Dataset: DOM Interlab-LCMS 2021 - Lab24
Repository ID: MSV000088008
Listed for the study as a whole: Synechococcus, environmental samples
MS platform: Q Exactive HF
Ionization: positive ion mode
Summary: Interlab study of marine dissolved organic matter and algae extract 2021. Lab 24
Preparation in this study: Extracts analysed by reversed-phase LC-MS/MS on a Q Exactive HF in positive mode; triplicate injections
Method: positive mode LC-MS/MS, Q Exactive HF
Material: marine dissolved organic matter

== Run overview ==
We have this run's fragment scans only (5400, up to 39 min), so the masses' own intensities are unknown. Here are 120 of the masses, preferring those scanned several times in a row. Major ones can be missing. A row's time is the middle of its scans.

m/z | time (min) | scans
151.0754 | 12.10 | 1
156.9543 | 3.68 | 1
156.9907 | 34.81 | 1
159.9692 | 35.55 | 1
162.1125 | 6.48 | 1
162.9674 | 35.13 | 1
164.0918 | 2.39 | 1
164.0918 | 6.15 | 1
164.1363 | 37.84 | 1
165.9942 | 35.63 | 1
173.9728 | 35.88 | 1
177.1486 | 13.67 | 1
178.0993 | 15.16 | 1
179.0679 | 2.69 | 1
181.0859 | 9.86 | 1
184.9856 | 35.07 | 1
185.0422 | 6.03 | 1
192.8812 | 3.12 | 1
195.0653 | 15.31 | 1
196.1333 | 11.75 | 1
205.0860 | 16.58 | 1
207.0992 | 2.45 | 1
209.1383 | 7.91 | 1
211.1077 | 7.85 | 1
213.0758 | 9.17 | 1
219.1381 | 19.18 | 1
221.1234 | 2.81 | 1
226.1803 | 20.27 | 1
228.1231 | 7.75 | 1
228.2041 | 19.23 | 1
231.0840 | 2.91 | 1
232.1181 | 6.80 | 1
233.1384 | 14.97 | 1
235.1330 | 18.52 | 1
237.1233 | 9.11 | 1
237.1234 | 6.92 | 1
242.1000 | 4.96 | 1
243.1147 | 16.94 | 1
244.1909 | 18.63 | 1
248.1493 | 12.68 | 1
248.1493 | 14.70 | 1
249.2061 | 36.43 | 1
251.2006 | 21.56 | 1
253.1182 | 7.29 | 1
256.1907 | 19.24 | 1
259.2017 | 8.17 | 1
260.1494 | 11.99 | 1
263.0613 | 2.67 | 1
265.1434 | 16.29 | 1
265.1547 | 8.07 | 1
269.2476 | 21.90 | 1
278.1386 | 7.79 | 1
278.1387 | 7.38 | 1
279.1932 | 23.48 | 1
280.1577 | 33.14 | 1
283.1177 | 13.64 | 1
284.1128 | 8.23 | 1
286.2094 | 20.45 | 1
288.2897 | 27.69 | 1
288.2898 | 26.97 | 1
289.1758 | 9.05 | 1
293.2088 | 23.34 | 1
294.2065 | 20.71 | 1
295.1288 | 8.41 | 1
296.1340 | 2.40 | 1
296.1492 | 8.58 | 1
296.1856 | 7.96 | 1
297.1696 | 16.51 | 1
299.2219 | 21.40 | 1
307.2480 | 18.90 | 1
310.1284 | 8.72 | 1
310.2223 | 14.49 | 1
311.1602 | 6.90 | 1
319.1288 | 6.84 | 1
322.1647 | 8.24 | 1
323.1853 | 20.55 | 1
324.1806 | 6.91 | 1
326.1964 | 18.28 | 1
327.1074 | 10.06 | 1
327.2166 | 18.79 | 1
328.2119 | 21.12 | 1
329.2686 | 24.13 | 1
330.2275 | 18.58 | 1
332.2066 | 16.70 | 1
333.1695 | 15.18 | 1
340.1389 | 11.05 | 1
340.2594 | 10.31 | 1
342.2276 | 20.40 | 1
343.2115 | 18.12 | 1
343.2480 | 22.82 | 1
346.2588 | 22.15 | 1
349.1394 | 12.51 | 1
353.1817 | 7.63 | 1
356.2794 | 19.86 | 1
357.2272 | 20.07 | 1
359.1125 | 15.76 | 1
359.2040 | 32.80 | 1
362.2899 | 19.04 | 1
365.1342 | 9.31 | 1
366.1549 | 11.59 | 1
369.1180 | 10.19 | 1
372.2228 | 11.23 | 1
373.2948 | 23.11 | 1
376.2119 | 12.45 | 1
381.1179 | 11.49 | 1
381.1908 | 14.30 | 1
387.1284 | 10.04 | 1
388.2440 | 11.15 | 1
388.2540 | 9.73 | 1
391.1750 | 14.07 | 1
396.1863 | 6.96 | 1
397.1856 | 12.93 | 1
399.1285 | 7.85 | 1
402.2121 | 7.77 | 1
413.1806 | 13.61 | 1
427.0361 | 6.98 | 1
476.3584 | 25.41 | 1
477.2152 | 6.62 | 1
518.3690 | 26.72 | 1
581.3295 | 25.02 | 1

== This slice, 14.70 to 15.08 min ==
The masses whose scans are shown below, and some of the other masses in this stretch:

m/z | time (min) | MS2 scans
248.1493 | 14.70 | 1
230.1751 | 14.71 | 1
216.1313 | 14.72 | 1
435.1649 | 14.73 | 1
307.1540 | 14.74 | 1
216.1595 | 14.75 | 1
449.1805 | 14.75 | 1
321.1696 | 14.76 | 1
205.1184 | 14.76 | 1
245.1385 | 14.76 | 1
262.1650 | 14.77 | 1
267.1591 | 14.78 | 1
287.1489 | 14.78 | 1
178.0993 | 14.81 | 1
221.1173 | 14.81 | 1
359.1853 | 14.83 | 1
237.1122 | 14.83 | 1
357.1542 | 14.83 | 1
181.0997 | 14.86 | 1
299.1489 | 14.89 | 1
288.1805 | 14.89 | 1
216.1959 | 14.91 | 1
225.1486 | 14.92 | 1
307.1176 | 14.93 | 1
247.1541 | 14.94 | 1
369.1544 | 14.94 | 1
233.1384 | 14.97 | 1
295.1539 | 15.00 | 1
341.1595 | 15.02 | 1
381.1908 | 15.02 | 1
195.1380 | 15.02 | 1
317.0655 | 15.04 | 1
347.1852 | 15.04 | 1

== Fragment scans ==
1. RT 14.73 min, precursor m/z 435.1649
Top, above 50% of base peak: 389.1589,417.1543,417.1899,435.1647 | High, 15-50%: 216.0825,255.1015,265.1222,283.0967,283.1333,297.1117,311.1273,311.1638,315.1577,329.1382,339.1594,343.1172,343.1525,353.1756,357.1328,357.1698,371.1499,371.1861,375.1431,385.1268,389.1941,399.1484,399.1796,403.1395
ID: The ion is C22H27O9+.

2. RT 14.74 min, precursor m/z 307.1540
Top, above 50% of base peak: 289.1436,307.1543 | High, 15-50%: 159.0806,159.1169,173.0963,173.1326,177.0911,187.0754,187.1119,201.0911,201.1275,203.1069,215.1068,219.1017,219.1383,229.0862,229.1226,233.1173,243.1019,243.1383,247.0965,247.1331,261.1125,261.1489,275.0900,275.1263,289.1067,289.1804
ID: Assigned product ions: 289.1436 C17H21O4+, 261.1489 C16H21O3+, 247.1331 C15H19O3+. The ion is C17H23O5+.

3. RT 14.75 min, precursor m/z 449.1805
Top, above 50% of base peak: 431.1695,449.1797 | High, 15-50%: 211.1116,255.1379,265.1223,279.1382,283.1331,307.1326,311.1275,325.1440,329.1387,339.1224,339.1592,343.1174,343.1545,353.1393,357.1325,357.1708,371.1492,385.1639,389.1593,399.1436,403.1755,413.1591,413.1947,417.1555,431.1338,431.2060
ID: Assigned product ions: 431.1695 C23H27O8+, 413.1591 C23H25O7+, 403.1755 C22H27O7+, 385.1639 C22H25O6+, 371.1492 C21H23O6+, 325.1440 C20H21O4+. Likely formula C23H28O9 ([M+H]+, ion C23H29O9+).

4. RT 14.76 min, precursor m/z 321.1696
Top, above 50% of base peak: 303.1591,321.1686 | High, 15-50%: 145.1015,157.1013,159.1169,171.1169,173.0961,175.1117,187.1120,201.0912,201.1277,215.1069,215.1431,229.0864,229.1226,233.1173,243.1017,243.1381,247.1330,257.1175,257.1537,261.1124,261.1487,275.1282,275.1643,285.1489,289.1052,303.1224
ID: Likely formula C18H24O5 ([M+H]+, ion C18H25O5+).

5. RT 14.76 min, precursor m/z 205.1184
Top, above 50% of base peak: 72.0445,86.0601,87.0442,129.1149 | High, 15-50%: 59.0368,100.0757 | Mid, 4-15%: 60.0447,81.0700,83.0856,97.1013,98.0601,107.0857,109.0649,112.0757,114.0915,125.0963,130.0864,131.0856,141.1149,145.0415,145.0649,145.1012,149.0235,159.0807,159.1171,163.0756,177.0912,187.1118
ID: Likely formula C8H16N2O4 ([M+H]+, ion C8H17N2O4+).
Possible structures for C8H16N2O4 [M+H]+ (probability):
- (8-amino-8-oxooctyl) nitrate, NC(=O)CCCCCCCO[N+](=O)[O-]: 37%
- other: 63%

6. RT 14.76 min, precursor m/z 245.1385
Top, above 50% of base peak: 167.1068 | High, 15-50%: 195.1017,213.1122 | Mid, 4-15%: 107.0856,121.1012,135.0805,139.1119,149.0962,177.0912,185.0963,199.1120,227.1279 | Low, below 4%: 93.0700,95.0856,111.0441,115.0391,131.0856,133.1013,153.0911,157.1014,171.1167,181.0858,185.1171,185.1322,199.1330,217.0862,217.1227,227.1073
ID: Likely formula C12H20O5 ([M+H]+, ion C12H21O5+).

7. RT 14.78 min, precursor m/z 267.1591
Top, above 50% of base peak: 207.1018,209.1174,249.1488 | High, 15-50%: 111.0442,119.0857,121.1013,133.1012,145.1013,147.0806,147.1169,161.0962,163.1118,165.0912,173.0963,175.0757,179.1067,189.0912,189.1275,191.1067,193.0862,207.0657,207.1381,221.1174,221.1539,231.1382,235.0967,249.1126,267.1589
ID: Peaks explained: 249.1488 C15H21O3+, 209.1174 C12H17O3+, 207.1018 C12H15O3+, 111.0442 C6H7O2+. The ion is C15H23O4+.

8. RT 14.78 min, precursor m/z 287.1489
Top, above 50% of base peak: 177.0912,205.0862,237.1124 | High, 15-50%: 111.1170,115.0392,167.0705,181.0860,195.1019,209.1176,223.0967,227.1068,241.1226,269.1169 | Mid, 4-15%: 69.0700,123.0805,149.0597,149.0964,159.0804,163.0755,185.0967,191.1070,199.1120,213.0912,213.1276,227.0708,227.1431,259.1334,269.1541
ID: Likely formula C14H22O6 ([M+H]+, ion C14H23O6+).

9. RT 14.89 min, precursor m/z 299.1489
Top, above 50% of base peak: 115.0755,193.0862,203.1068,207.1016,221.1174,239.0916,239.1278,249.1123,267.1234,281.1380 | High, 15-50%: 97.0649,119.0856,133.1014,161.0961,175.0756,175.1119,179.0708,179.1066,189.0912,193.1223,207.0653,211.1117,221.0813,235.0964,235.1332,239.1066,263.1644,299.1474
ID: Fragment formulas: 281.1380 C15H21O5+, 267.1234 C14H19O5+, 249.1123 C14H17O4+, 221.1174 C13H17O3+, 207.1016 C12H15O3+, 115.0755 C6H11O2+. Likely formula C15H22O6 ([M+H]+, ion C15H23O6+).

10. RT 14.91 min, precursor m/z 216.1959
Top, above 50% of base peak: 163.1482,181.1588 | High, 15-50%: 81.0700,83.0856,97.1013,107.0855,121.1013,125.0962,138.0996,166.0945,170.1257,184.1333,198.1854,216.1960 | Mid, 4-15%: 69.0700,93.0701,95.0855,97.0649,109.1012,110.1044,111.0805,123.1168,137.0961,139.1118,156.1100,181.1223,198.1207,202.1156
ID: The ion is C12H26NO2+.

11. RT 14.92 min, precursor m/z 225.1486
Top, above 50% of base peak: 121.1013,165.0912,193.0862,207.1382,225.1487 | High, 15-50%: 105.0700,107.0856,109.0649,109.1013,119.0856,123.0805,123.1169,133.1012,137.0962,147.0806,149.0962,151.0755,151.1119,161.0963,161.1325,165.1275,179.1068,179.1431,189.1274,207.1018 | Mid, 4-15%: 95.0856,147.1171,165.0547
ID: Likely formula C13H20O3 ([M+H]+, ion C13H21O3+).

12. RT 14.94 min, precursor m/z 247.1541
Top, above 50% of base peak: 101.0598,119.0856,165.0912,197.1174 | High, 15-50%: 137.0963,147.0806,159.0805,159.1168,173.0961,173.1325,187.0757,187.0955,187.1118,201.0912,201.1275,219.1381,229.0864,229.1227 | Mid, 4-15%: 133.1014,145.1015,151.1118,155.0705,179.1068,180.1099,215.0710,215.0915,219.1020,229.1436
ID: Likely formula C12H22O5 ([M+H]+, ion C12H23O5+).

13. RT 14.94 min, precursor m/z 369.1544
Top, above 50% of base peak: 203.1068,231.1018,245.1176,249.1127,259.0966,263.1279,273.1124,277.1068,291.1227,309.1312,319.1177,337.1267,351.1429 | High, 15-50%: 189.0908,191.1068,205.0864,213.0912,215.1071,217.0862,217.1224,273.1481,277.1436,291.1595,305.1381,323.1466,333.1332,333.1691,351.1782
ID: Assigned ions: 319.1177 C17H19O6+, 291.1227 C16H19O5+, 231.1018 C14H15O3+. Likely formula C18H24O8 ([M+H]+, ion C18H25O8+).

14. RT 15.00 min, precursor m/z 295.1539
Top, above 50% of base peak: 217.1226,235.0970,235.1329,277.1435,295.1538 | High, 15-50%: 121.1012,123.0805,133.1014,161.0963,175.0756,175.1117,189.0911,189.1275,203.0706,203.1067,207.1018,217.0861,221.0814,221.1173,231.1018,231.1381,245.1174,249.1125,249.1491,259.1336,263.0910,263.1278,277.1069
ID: The ion is C16H23O5+.

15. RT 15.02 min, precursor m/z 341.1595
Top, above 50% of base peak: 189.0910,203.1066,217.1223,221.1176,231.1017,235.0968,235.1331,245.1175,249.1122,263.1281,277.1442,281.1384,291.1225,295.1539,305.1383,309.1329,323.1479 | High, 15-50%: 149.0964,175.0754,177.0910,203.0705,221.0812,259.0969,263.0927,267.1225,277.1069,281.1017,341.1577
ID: Likely formula C17H24O7 ([M+H]+, ion C17H25O7+).

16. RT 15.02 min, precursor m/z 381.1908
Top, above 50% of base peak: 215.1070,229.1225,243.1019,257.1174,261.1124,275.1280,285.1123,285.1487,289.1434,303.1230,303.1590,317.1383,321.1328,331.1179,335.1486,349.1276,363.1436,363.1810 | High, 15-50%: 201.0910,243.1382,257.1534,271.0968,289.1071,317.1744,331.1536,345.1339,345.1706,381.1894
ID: Likely formula C20H28O7 ([M+H]+, ion C20H29O7+).

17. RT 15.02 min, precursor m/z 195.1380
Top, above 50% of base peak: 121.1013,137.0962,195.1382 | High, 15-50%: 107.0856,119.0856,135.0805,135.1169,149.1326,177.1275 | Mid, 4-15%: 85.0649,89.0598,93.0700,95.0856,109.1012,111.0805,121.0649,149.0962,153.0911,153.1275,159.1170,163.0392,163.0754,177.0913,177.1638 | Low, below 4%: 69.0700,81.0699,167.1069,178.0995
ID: Assigned product ions: 177.1275 C12H17O+, 137.0962 C9H13O+, 121.1013 C9H13+. The ion is C12H19O2+.

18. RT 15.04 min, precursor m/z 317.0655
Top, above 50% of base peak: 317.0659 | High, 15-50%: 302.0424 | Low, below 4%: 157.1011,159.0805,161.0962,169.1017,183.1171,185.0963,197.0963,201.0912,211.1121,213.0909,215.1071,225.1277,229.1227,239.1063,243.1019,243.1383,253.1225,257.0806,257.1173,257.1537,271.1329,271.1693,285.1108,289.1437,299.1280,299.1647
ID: The ion is C16H13O7+.

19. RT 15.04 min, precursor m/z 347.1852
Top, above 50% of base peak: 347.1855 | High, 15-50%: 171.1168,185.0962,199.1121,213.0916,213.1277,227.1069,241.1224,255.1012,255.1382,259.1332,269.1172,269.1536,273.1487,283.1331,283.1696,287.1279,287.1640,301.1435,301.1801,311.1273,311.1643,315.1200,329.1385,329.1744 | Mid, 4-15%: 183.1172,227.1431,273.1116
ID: The ion is C20H27O5+.

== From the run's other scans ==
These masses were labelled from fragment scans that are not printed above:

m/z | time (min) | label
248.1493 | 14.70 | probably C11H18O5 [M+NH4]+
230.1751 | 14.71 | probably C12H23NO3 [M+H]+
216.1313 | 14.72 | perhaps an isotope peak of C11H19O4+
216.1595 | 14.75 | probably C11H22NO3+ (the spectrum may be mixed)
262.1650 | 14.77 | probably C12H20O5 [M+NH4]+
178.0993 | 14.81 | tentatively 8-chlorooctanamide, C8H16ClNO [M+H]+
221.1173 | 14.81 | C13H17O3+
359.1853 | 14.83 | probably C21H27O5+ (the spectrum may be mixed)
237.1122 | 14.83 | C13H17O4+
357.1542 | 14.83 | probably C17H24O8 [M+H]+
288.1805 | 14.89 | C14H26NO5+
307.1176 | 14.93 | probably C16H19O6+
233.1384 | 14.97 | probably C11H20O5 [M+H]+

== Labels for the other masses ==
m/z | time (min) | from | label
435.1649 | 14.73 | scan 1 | C22H27O9+
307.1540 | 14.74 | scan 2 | C17H23O5+
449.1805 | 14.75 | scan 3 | probably C23H28O9 [M+H]+
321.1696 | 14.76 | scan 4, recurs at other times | probably C18H24O5 [M+H]+ (perhaps background, or a peak's tail)
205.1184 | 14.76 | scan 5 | probably C8H16N2O4 [M+H]+
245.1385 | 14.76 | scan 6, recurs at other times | probably C12H20O5 [M+H]+ (perhaps background, or a peak's tail)
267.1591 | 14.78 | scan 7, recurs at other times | C15H23O4+ (perhaps background, or a peak's tail)
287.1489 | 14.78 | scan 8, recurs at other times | probably C14H22O6 [M+H]+ (perhaps background, or a peak's tail)
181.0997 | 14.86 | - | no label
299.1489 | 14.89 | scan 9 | probably C15H22O6 [M+H]+
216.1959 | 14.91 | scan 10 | C12H26NO2+
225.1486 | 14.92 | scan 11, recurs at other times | probably C13H20O3 [M+H]+ (perhaps background, or a peak's tail)
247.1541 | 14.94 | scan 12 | probably C12H22O5 [M+H]+
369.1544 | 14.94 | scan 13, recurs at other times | probably C18H24O8 [M+H]+ (perhaps background, or a peak's tail)
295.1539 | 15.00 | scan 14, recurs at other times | C16H23O5+ (perhaps background, or a peak's tail)
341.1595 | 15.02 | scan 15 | probably C17H24O7 [M+H]+
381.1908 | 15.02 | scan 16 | probably C20H28O7 [M+H]+
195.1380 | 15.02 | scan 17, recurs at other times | C12H19O2+ (perhaps background, or a peak's tail)
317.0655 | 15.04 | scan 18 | C16H13O7+
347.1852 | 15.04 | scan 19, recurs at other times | C20H27O5+ (perhaps background, or a peak's tail)